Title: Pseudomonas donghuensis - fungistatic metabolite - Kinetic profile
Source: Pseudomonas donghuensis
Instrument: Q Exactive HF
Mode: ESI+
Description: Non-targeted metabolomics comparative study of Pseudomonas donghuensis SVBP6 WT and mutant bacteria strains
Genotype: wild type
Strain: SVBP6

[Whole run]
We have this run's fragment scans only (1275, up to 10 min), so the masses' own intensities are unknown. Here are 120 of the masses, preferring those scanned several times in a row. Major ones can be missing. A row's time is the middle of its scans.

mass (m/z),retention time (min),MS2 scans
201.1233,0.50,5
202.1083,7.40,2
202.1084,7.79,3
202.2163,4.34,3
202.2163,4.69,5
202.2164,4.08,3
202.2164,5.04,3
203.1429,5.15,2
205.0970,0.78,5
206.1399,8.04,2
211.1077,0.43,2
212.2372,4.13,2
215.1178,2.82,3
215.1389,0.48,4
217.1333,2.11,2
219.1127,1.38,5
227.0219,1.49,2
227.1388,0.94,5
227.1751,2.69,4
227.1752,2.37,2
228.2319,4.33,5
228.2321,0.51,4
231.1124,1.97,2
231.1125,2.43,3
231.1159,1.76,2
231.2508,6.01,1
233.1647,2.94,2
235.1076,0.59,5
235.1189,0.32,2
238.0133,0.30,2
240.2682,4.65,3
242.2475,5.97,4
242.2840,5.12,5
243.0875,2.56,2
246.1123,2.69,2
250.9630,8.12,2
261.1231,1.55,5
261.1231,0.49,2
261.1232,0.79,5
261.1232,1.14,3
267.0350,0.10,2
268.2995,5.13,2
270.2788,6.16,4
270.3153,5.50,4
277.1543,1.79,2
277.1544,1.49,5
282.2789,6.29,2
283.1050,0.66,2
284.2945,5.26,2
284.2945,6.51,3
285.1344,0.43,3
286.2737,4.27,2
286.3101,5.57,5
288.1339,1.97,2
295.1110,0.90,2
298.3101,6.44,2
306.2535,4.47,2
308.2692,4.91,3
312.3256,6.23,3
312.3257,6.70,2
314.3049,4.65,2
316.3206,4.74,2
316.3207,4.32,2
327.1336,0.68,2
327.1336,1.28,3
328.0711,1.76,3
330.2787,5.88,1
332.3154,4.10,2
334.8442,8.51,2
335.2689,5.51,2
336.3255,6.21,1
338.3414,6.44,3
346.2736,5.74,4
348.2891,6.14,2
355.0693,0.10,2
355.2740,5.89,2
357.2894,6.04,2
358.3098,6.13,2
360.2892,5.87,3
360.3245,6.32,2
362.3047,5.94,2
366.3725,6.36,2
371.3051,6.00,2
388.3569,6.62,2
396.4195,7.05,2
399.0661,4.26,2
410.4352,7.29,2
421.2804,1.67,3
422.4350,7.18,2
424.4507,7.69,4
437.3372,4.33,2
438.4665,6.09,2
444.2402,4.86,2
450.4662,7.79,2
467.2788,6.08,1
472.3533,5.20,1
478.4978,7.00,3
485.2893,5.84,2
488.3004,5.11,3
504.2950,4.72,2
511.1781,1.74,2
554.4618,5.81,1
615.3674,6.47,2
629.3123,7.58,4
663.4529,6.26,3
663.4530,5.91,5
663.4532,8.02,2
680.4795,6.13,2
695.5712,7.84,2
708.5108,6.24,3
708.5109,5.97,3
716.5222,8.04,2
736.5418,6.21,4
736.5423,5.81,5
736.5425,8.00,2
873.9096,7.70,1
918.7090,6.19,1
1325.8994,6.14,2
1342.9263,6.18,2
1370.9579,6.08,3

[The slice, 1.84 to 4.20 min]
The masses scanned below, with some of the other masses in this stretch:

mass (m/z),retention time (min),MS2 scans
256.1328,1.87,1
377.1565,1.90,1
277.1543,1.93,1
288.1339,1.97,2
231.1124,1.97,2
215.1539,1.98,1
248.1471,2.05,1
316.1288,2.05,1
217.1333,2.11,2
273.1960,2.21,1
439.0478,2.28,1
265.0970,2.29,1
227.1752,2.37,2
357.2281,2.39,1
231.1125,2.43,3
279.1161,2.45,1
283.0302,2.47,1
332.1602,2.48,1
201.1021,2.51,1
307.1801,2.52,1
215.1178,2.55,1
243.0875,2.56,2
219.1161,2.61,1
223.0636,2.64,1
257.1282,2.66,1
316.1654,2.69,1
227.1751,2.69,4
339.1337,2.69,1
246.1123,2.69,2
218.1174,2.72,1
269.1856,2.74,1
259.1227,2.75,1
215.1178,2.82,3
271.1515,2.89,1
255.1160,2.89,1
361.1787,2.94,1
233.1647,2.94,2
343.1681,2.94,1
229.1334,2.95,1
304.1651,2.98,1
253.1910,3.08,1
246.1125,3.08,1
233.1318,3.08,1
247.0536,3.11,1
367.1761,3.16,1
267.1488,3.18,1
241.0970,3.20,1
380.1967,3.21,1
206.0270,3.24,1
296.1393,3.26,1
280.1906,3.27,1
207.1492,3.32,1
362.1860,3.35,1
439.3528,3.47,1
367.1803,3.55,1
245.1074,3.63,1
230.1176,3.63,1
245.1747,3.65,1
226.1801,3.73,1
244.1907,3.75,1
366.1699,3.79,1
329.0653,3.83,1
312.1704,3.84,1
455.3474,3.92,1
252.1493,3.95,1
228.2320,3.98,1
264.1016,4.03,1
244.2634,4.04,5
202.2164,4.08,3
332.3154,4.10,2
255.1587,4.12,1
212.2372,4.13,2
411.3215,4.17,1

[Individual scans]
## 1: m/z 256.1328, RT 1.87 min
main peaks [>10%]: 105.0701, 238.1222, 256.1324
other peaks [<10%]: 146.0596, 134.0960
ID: Likely formula C16H17NO2 ([M+H]+, ion C16H18NO2+). (p = 1.00).
Structure candidates for C16H17NO2 [M+H]+, most likely first: O=C(CNCCc1ccccc1)c1ccc(O)cc1 (in silico) 0.09 | 1-(3-hydroxyphenyl)-2-(2-phenylethylamino)ethanone, O=C(CNCCc1ccccc1)c1cccc(O)c1 0.05 | other 0.86
Peak formulas, by exact mass: 105.0701: C8H9+ | 146.0596: C9H8NO+ | 238.1222: C16H16NO+ (H2O lost) | 256.1324: C16H18NO2+ precursor

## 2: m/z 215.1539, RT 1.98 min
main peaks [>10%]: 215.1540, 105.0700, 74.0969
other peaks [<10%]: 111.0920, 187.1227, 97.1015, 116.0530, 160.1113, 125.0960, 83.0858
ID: Best ion formula, uncertain: C14H19N2+. (p = 0.80).
Peak formulas, by exact mass: 74.0969: C4H12N+ | 83.0858: C6H11+ | 97.1015: C7H13+ | 105.0700: C8H9+ | 111.0920: C6H11N2+ | 160.1113: C11H14N+ (C3H5N lost) | 187.1227: C12H15N2+ (C2H4 lost) | 215.1540: C14H19N2+ precursor

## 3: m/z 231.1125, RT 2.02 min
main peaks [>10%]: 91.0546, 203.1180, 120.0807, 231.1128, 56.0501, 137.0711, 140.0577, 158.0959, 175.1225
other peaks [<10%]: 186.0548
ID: Likely formula C13H14N2O2 ([M+H]+, ion C13H15N2O2+). (p = 0.72).
Structure candidates for C13H14N2O2 [M+H]+, most likely first: 6-benzyl-4,7-diazaspiro[2.5]octane-5,8-dione, O=C1NC2(CC2)C(=O)NC1Cc1ccccc1 0.11 | 3-benzyl-6-ethylidenepiperazine-2,5-dione, CC=C1NC(=O)C(Cc2ccccc2)NC1=O (in silico) 0.08 | Streptodiketopiperazine B, C=C1NC(=O)C(Cc2ccccc2)N(C)C1=O 0.03 | other 0.78
Peak formulas, by exact mass: 56.0501: C3H6N+ | 91.0546: C7H7+ | 120.0807: C8H10N+ | 137.0711: C7H9N2O+ (C6H6O lost) | 140.0577: C6H8N2O2+• | 158.0959: C11H12N+ (C2H3NO2 lost) | 175.1225: C11H15N2+ (C2O2 lost) | 186.0548: C11H8NO2+ (C2H7N lost) | 203.1180: C12H15N2O+ (CO lost) | 231.1128: C13H15N2O2+ precursor

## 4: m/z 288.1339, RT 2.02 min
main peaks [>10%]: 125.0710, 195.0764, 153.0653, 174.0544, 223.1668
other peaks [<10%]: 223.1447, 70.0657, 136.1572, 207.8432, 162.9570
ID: Composition C15H18N3O3+; not identified further. (p = 1.00).
Peak formulas, by exact mass: 70.0657: C4H8N+ | 125.0710: C6H9N2O+ | 153.0653: C7H9N2O2+ | 174.0544: C10H8NO2+ | 195.0764: C9H11N2O3+ (C6H7N lost)

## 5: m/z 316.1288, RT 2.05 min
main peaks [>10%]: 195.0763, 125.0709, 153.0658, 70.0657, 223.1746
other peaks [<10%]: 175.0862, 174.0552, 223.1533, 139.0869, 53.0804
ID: Likely formula C16H17N3O4 ([M+H]+, ion C16H18N3O4+). (p = 0.96).
Structure candidates for C16H17N3O4 [M+H]+, most likely first: Asperochramide D, O=C1NC(CC2(O)C(=O)Nc3ccccc32)C(=O)N2CCCC12 0.08 | O=CNc1ccccc1C(=O)CC1NC(=O)C2CCCN2C1=O (in silico) 0.04 | other 0.88
Peak formulas, by exact mass: 70.0657: C4H8N+ | 125.0709: C6H9N2O+ | 139.0869: C7H11N2O+ | 153.0658: C7H9N2O2+ | 174.0552: C10H8NO2+ | 175.0862: C10H11N2O+ | 195.0763: C9H11N2O3+

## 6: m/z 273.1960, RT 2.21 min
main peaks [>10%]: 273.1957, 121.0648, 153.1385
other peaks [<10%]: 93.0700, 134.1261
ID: Composition C17H25N2O+; not identified further. (p = 0.99).
Peak formulas, by exact mass: 93.0700: C7H9+ | 121.0648: C8H9O+ | 153.1385: C9H17N2+ | 273.1957: C17H25N2O+ precursor

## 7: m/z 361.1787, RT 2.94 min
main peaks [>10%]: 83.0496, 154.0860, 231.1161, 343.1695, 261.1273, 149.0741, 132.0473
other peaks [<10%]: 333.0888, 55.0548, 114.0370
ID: Likely formula C16H28N2O5S ([M+H]+, ion C16H29N2O5S+). (p = 0.99).
Peak formulas, by exact mass: 55.0548: C4H7+ | 83.0496: C5H7O+ | 114.0370: C5H8NS+ | 132.0473: C5H10NOS+ | 149.0741: C5H13N2OS+ | 154.0860: C8H12NO2+ | 231.1161: C10H19N2O2S+ | 261.1273: C11H21N2O3S+ | 343.1695: C16H27N2O4S+ (H2O lost)

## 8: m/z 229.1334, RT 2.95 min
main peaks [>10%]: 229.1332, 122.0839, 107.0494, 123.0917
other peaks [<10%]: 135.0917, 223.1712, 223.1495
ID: Likely formula C14H16N2O ([M+H]+, ion C14H17N2O+). (p = 0.99).
Peak formulas, by exact mass: 107.0494: C7H7O+ | 122.0839: C7H10N2+• | 123.0917: C7H11N2+ | 135.0917: C8H11N2+ (C6H6O lost) | 229.1332: C14H17N2O+ precursor

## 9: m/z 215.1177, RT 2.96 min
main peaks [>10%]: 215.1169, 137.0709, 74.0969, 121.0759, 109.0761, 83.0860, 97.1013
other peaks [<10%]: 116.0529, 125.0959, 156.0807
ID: Likely formula C13H14N2O ([M+H]+, ion C13H15N2O+). (p = 0.74).
Peak formulas, by exact mass: 83.0860: C6H11+ | 109.0761: C6H9N2+ | 121.0759: C7H9N2+ (C6H6O lost) | 137.0709: C7H9N2O+ (C6H6 lost) | 156.0807: C11H10N+ (C2H5NO lost) | 215.1169: C13H15N2O+ precursor

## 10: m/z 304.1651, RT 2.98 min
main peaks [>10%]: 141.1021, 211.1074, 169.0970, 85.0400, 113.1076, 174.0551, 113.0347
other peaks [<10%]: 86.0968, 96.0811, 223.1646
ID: Likely formula C16H21N3O3 ([M+H]+, ion C16H22N3O3+). (p = 0.98).
Structure candidates for C16H21N3O3 [M+H]+, most likely first: CC(C)CC1NC(=O)C(CC(=O)Nc2ccccc2)NC1=O (in silico) 0.16 | other 0.84
Peak formulas, by exact mass: 85.0400: C3H5N2O+ | 86.0968: C5H12N+ | 96.0811: C6H10N+ | 113.0347: C4H5N2O2+ | 113.1076: C6H13N2+ | 141.1021: C7H13N2O+ | 169.0970: C8H13N2O2+ | 174.0551: C10H8NO2+ | 211.1074: C10H15N2O3+ (C6H7N lost)

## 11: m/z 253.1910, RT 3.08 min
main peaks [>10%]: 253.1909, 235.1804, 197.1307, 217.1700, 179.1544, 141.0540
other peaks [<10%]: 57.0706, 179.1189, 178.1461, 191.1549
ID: Likely formula C14H24N2O2 ([M+H]+, ion C14H25N2O2+). (p = 0.92).
Peak formulas, by exact mass: 57.0706: C4H9+ | 179.1189: C10H15N2O+ (C4H10O lost) | 179.1544: C11H19N2+ (C3H6O2 lost) | 191.1549: C12H19N2+ (C2H6O2 lost) | 217.1700: C14H21N2+ (2 H2O lost) | 235.1804: C14H23N2O+ (H2O lost) | 253.1909: C14H25N2O2+ precursor

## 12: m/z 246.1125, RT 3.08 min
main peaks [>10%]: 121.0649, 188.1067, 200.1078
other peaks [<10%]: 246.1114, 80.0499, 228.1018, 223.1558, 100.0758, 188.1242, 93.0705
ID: Composition C14H16NO3+; not identified further. (p = 1.00).
Peak formulas, by exact mass: 80.0499: C5H6N+ | 100.0758: C5H10NO+ | 121.0649: C8H9O+ | 188.1067: C12H14NO+ (C2H2O2 lost) | 200.1078: C13H14NO+ (CH2O2 lost) | 228.1018: C14H14NO2+ (H2O lost) | 246.1114: C14H16NO3+ precursor

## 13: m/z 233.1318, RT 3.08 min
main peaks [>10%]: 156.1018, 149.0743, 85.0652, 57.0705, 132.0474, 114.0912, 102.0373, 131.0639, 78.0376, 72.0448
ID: Likely formula C10H20N2O2S ([M+H]+, ion C10H21N2O2S+). (p = 0.98).
Structure candidates for C10H20N2O2S [M+H]+, most likely first: CCC(C)C(=O)NCCC(=O)NCCS (in silico) 0.15 | other 0.85
Peak formulas, by exact mass: 57.0705: C4H9+ | 72.0448: C3H6NO+ | 78.0376: C2H8NS+ | 85.0652: C5H9O+ | 102.0373: C4H8NS+ | 114.0912: C6H12NO+ | 131.0639: C5H11N2S+ | 132.0474: C5H10NOS+ | 149.0743: C5H13N2OS+ (C5H8O lost) | 156.1018: C8H14NO2+ (C2H7NS lost)

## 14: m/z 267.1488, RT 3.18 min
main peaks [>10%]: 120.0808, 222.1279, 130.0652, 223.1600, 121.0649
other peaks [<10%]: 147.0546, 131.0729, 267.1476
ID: Composition C17H19N2O+; not identified further. (p = 0.99).
Peak formulas, by exact mass: 120.0808: C8H10N+ | 121.0649: C8H9O+ | 130.0652: C9H8N+ | 147.0546: C8H7N2O+ | 222.1279: C16H16N+ (CH3NO lost) | 267.1476: C17H19N2O+ precursor

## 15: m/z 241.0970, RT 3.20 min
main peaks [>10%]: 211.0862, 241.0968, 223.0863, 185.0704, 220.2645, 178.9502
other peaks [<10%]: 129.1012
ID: Likely formula C14H12N2O2 ([M+H]+, ion C14H13N2O2+). (p = 0.98).
Structure candidates for C14H12N2O2 [M+H]+, most likely first: 3-hydroxy-1-(9H-pyrido[3,4-b]indol-1-yl)propan-1-one, O=C(CCO)c1nccc2c1[nH]c1ccccc12 (in silico) 0.21 | other 0.79
Peak formulas, by exact mass: 185.0704: C11H9N2O+ (C3H4O lost) | 211.0862: C13H11N2O+ (CH2O lost) | 223.0863: C14H11N2O+ (H2O lost) | 241.0968: C14H13N2O2+ precursor

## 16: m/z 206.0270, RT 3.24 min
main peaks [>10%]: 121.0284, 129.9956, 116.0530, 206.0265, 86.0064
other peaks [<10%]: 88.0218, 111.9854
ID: Likely formula C10H7NO2S ([M+H]+, ion C10H8NO2S+). (p = 0.98).
Structure candidates for C10H7NO2S [M+H]+, most likely first: (4-hydroxyphenyl)-(1,3-thiazol-2-yl)methanone, O=C(c1ccc(O)cc1)c1nccs1 0.44 | (2-hydroxyphenyl)-(1,3-thiazol-2-yl)methanone, O=C(c1nccs1)c1ccccc1O 0.32 | other 0.24
Peak formulas, by exact mass: 86.0064: C3H4NS+ | 121.0284: C7H5O2+ (C3H3NS lost) | 129.9956: C4H4NO2S+ (C6H4 lost) | 206.0265: C10H8NO2S+ precursor

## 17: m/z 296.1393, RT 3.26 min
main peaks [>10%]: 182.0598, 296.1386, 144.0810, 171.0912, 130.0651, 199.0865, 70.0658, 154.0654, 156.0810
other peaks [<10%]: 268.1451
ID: Likely formula C17H17N3O2 ([M+H]+, ion C17H18N3O2+). (p = 0.98).
Structure candidates for C17H17N3O2 [M+H]+, most likely first: O=C1C2Cc3c([nH]c4ccccc34)CN2C(=O)C2CCCN12 0.48 | Cc1[nH]c2ccccc2c1C=C1NC(=O)C2CCCN2C1=O 0.05 | O=C1C2Cc3c([nH]c4ccccc34)CN2C(=O)CN1C1CC1 0.04 | other 0.43
Peak formulas, by exact mass: 70.0658: C4H8N+ | 130.0651: C9H8N+ | 144.0810: C10H10N+ | 154.0654: C11H8N+ | 156.0810: C11H10N+ | 171.0912: C11H11N2+ | 182.0598: C12H8NO+ | 199.0865: C12H11N2O+ (C5H7NO lost) | 268.1451: C16H18N3O+ (CO lost) | 296.1386: C17H18N3O2+ precursor

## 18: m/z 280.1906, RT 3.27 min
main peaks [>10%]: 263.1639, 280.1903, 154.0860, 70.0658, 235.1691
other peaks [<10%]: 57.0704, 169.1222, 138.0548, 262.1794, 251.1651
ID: Composition C16H26NO3+; not identified further. (p = 1.00).
Peak formulas, by exact mass: 57.0704: C4H9+ | 70.0658: C4H8N+ | 138.0548: C7H8NO2+ | 154.0860: C8H12NO2+ | 169.1222: C10H17O2+ | 235.1691: C15H23O2+ (CH3NO lost) | 262.1794: C16H24NO2+ (H2O lost) | 263.1639: C16H23O3+ (NH3 lost) | 280.1903: C16H26NO3+ precursor

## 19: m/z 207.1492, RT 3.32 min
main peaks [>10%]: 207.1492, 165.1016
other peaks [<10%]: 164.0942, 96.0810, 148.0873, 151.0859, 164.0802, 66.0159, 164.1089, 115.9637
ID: Composition C12H19N2O+; not identified further. (p = 0.99).
Peak formulas, by exact mass: 96.0810: C6H10N+ | 151.0859: C8H11N2O+ (C4H8 lost) | 164.0942: C9H12N2O+• | 165.1016: C9H13N2O+ (C3H6 lost) | 207.1492: C12H19N2O+ precursor

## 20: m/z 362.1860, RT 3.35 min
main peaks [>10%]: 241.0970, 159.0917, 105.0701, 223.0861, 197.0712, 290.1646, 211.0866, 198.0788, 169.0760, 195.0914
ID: Best ion formula, uncertain: C22H24N3O2+. (p = 0.67).
Peak formulas, by exact mass: 105.0701: C8H9+ | 159.0917: C10H11N2+ | 169.0760: C11H9N2+ | 195.0914: C13H11N2+ | 197.0712: C12H9N2O+ | 198.0788: C12H10N2O+• | 211.0866: C13H11N2O+ | 223.0861: C14H11N2O+ | 241.0970: C14H13N2O2+ | 290.1646: C19H20N3+ (C3H4O2 lost)

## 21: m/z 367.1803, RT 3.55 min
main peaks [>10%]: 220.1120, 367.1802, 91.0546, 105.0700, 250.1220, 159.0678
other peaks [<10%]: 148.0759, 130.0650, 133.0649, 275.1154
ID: Formula only (level 4): C25H22N2O, [M+H]+.
Peak formulas, by exact mass: 91.0546: C7H7+ | 105.0700: C8H9+ | 130.0650: C9H8N+ | 133.0649: C9H9O+ | 148.0759: C9H10NO+ | 159.0678: C10H9NO+• | 220.1120: C16H14N+ | 250.1220: C17H16NO+ | 367.1802: C25H23N2O+ precursor

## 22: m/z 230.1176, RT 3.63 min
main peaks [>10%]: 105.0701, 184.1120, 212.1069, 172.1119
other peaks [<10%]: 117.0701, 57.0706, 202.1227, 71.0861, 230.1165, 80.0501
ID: Likely formula C14H15NO2 ([M+H]+, ion C14H16NO2+). (p = 0.99).
Peak formulas, by exact mass: 57.0706: C4H9+ | 71.0861: C5H11+ | 105.0701: C8H9+ | 117.0701: C9H9+ | 172.1119: C12H14N+ (C2H2O2 lost) | 184.1120: C13H14N+ (CH2O2 lost) | 202.1227: C13H16NO+ (CO lost) | 212.1069: C14H14NO+ (H2O lost) | 230.1165: C14H16NO2+ precursor

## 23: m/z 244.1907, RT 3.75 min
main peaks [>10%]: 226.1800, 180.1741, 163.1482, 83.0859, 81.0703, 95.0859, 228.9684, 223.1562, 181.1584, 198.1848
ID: Likely formula C13H25NO3 ([M+H]+, ion C13H26NO3+). (p = 0.96).
Structure candidates for C13H25NO3 [M+H]+, most likely first: 13-amino-13-oxotridecanoic acid, NC(=O)CCCCCCCCCCCC(=O)O (in silico) 0.21 | other 0.79
Peak formulas, by exact mass: 81.0703: C6H9+ | 83.0859: C6H11+ | 95.0859: C7H11+ | 163.1482: C12H19+ | 180.1741: C12H22N+ (CH2O2 + H2O lost) | 181.1584: C12H21O+ (CH5NO2 lost) | 198.1848: C12H24NO+ (CH2O2 lost) | 226.1800: C13H24NO2+ (H2O lost)

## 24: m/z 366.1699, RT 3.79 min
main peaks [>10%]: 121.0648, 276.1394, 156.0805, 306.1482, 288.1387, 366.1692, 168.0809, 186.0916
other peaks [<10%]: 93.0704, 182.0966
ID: Composition C22H24NO4+; not identified further. (p = 0.95).
Peak formulas, by exact mass: 93.0704: C7H9+ | 121.0648: C8H9O+ | 156.0805: C11H10N+ | 168.0809: C12H10N+ | 182.0966: C13H12N+ | 186.0916: C12H12NO+ | 276.1394: C19H18NO+ (C3H6O3 lost) | 288.1387: C20H18NO+ (C2H6O3 lost) | 306.1482: C20H20NO2+ (C2H4O2 lost) | 366.1692: C22H24NO4+ precursor

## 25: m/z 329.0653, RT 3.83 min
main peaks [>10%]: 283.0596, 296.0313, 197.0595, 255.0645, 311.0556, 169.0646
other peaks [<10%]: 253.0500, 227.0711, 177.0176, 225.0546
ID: Likely formula C17H12O7 ([M+H]+, ion C17H13O7+). (p = 0.96).
Peak formulas, by exact mass: 169.0646: C12H9O+ | 177.0176: C9H5O4+ | 197.0595: C13H9O2+ | 225.0546: C14H9O3+ | 227.0711: C14H11O3+ | 253.0500: C15H9O4+ (C2H4O3 lost) | 255.0645: C15H11O4+ (C2H2O3 lost) | 283.0596: C16H11O5+ (CH2O2 lost) | 311.0556: C17H11O6+ (H2O lost)

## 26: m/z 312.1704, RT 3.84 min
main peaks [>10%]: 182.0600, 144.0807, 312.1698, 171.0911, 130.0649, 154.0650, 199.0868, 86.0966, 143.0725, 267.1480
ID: Composition C18H22N3O2+; not identified further. (p = 1.00).
Peak formulas, by exact mass: 86.0966: C5H12N+ | 130.0649: C9H8N+ | 143.0725: C10H9N+• | 144.0807: C10H10N+ | 154.0650: C11H8N+ | 171.0911: C11H11N2+ | 182.0600: C12H8NO+ | 199.0868: C12H11N2O+ | 312.1698: C18H22N3O2+ precursor

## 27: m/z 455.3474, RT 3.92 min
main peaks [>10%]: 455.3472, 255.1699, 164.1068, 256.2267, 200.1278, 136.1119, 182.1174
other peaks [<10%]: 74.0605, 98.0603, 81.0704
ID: Composition C25H47N2O5+; not identified further. (p = 0.98).
Peak formulas, by exact mass: 74.0605: C3H8NO+ | 81.0704: C6H9+ | 98.0603: C5H8NO+ | 136.1119: C9H14N+ | 164.1068: C10H14NO+ | 182.1174: C10H16NO2+ | 200.1278: C10H18NO3+ | 255.1699: C13H23N2O3+ | 256.2267: C15H30NO2+ | 455.3472: C25H47N2O5+ precursor

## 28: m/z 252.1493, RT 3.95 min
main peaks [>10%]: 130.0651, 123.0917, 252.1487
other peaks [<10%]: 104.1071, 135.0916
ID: Likely formula C16H17N3 ([M+H]+, ion C16H18N3+). (p = 0.99). Class: Indoles and derivatives.
Peak formulas, by exact mass: 123.0917: C7H11N2+ | 130.0651: C9H8N+ | 252.1487: C16H18N3+ precursor

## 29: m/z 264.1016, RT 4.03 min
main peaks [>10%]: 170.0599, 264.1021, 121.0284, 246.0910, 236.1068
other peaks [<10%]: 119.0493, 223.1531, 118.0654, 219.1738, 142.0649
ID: Likely formula C17H13NO2 ([M+H]+, ion C17H14NO2+). (p = 0.94).
Peak formulas, by exact mass: 118.0654: C8H8N+ | 119.0493: C8H7O+ | 121.0284: C7H5O2+ | 170.0599: C11H8NO+ (C6H6O lost) | 236.1068: C16H14NO+ (CO lost) | 246.0910: C17H12NO+ (H2O lost) | 264.1021: C17H14NO2+ precursor

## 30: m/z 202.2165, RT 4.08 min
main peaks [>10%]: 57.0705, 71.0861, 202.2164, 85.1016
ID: Composition C12H28NO+; not identified further. (p = 1.00).
Peak formulas, by exact mass: 57.0705: C4H9+ | 71.0861: C5H11+ | 85.1016: C6H13+ | 202.2164: C12H28NO+ precursor

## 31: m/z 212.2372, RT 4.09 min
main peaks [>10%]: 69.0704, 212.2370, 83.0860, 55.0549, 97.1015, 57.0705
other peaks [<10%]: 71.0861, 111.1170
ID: Composition C14H30N+; not identified further. (p = 1.00).
Peak formulas, by exact mass: 55.0549: C4H7+ | 57.0705: C4H9+ | 69.0704: C5H9+ | 71.0861: C5H11+ | 83.0860: C6H11+ | 97.1015: C7H13+ | 111.1170: C8H15+ | 212.2370: C14H30N+ precursor

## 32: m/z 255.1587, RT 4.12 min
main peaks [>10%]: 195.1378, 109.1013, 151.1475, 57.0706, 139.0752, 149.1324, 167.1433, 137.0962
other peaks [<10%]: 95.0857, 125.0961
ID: Likely formula C14H22O4 ([M+H]+, ion C14H23O4+). (p = 0.90).
Peak formulas, by exact mass: 57.0706: C4H9+ | 95.0857: C7H11+ | 109.1013: C8H13+ | 125.0961: C8H13O+ | 137.0962: C9H13O+ | 139.0752: C8H11O2+ | 149.1324: C11H17+ | 151.1475: C11H19+ | 167.1433: C11H19O+ (C3H4O3 lost) | 195.1378: C12H19O2+ (C2H4O2 lost)

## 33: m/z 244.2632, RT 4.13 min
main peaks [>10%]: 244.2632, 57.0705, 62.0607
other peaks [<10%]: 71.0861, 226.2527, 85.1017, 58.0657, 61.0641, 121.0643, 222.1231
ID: Likely formula C15H33NO ([M+H]+, ion C15H34NO+). (p = 0.96).
Structure candidates for C15H33NO [M+H]+, most likely first: 2-(tridecan-2-ylamino)ethanol, CCCCCCCCCCCC(C)NCCO 0.15 | other 0.85
Peak formulas, by exact mass: 57.0705: C4H9+ | 58.0657: C3H8N+ | 61.0641: C3H9O+ | 62.0607: C2H8NO+ | 71.0861: C5H11+ | 85.1017: C6H13+ | 226.2527: C15H32N+ (H2O lost) | 244.2632: C15H34NO+ precursor

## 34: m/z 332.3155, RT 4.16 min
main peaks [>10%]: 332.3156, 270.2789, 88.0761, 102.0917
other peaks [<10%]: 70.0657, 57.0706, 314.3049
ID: Likely formula C19H41NO3 ([M+H]+, ion C19H42NO3+). (p = 0.91).
Structure candidates for C19H41NO3 [M+H]+, most likely first: CCCCCCCCCCCCCN(CCO)CCOCCO (in silico) 0.20 | other 0.80
Peak formulas, by exact mass: 57.0706: C4H9+ | 70.0657: C4H8N+ | 88.0761: C4H10NO+ | 102.0917: C5H12NO+ | 270.2789: C17H36NO+ (C2H6O2 lost) | 314.3049: C19H40NO2+ (H2O lost) | 332.3156: C19H42NO3+ precursor

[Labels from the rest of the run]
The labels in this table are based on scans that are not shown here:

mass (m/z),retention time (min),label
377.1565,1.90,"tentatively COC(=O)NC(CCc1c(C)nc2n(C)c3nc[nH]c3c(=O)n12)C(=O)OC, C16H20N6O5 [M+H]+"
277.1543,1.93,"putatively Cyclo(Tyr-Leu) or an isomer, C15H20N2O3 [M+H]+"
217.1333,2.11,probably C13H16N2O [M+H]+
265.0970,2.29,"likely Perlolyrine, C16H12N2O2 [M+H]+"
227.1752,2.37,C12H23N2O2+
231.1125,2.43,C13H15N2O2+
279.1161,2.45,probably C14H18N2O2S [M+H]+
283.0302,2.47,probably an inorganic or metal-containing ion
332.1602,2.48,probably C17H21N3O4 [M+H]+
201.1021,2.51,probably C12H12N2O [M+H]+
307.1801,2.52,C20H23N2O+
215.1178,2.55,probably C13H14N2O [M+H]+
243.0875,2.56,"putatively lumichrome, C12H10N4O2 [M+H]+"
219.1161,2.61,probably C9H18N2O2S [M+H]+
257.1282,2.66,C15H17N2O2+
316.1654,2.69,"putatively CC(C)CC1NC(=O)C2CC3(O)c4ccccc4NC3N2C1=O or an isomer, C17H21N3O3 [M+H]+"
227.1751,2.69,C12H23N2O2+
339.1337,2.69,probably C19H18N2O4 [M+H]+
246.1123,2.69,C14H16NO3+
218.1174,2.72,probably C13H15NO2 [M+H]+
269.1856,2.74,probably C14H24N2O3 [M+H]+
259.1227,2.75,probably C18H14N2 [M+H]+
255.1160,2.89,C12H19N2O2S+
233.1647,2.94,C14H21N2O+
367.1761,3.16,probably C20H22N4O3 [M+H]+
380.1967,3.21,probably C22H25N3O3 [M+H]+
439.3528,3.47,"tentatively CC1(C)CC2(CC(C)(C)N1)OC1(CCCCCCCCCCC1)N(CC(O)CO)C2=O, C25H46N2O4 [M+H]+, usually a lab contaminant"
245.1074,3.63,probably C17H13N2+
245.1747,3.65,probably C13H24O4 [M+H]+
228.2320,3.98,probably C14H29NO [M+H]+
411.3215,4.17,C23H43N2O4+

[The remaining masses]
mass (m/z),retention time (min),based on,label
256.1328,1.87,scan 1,probably C16H17NO2 [M+H]+
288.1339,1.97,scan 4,C15H18N3O3+
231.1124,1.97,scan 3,probably C13H14N2O2 [M+H]+
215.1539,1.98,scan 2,tentatively C14H19N2+
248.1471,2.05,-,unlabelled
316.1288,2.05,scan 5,probably C16H17N3O4 [M+H]+
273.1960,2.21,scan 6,C17H25N2O+
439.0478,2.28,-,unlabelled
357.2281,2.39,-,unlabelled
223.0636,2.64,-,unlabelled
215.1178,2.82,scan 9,probably C13H14N2O [M+H]+
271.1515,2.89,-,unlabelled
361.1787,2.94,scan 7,probably C16H28N2O5S [M+H]+
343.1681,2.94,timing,probably [M+H-H2O]+ of the molecule that gives 361.1787 (C16H28N2O5S)
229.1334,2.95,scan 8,probably C14H16N2O [M+H]+
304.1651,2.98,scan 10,probably C16H21N3O3 [M+H]+
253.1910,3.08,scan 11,probably C14H24N2O2 [M+H]+
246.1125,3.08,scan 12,C14H16NO3+
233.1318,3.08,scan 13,probably C10H20N2O2S [M+H]+
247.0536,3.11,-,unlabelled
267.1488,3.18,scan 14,C17H19N2O+
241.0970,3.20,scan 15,probably C14H12N2O2 [M+H]+
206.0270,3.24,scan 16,probably C10H7NO2S [M+H]+
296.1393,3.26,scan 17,probably C17H17N3O2 [M+H]+
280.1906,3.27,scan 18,C16H26NO3+
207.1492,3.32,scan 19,C12H19N2O+
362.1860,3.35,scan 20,tentatively C22H24N3O2+
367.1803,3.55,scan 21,probably C25H22N2O [M+H]+
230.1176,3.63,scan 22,probably C14H15NO2 [M+H]+
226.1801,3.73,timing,probably [M+H-H2O]+ of the molecule that gives 244.1907 (C13H25NO3)
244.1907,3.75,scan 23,probably C13H25NO3 [M+H]+
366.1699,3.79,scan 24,C22H24NO4+
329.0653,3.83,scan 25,probably C17H12O7 [M+H]+
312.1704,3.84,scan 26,C18H22N3O2+
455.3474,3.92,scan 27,C25H47N2O5+
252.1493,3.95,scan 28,probably C16H17N3 [M+H]+
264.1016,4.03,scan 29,probably C17H13NO2 [M+H]+
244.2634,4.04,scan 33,probably C15H33NO [M+H]+
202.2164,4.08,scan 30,C12H28NO+
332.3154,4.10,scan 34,probably C19H41NO3 [M+H]+
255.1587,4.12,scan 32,probably C14H22O4 [M+H]+
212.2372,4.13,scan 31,C14H30N+

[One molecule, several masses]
- At 2.94 min, 2 masses probably come from one molecule, C16H28N2O5S: 361.1787 [M+H]+ and 343.1681 [M+H-H2O]+.
- At 3.75 min, 2 masses probably come from one molecule, C13H25NO3: 244.1907 [M+H]+ and 226.1801 [M+H-H2O]+.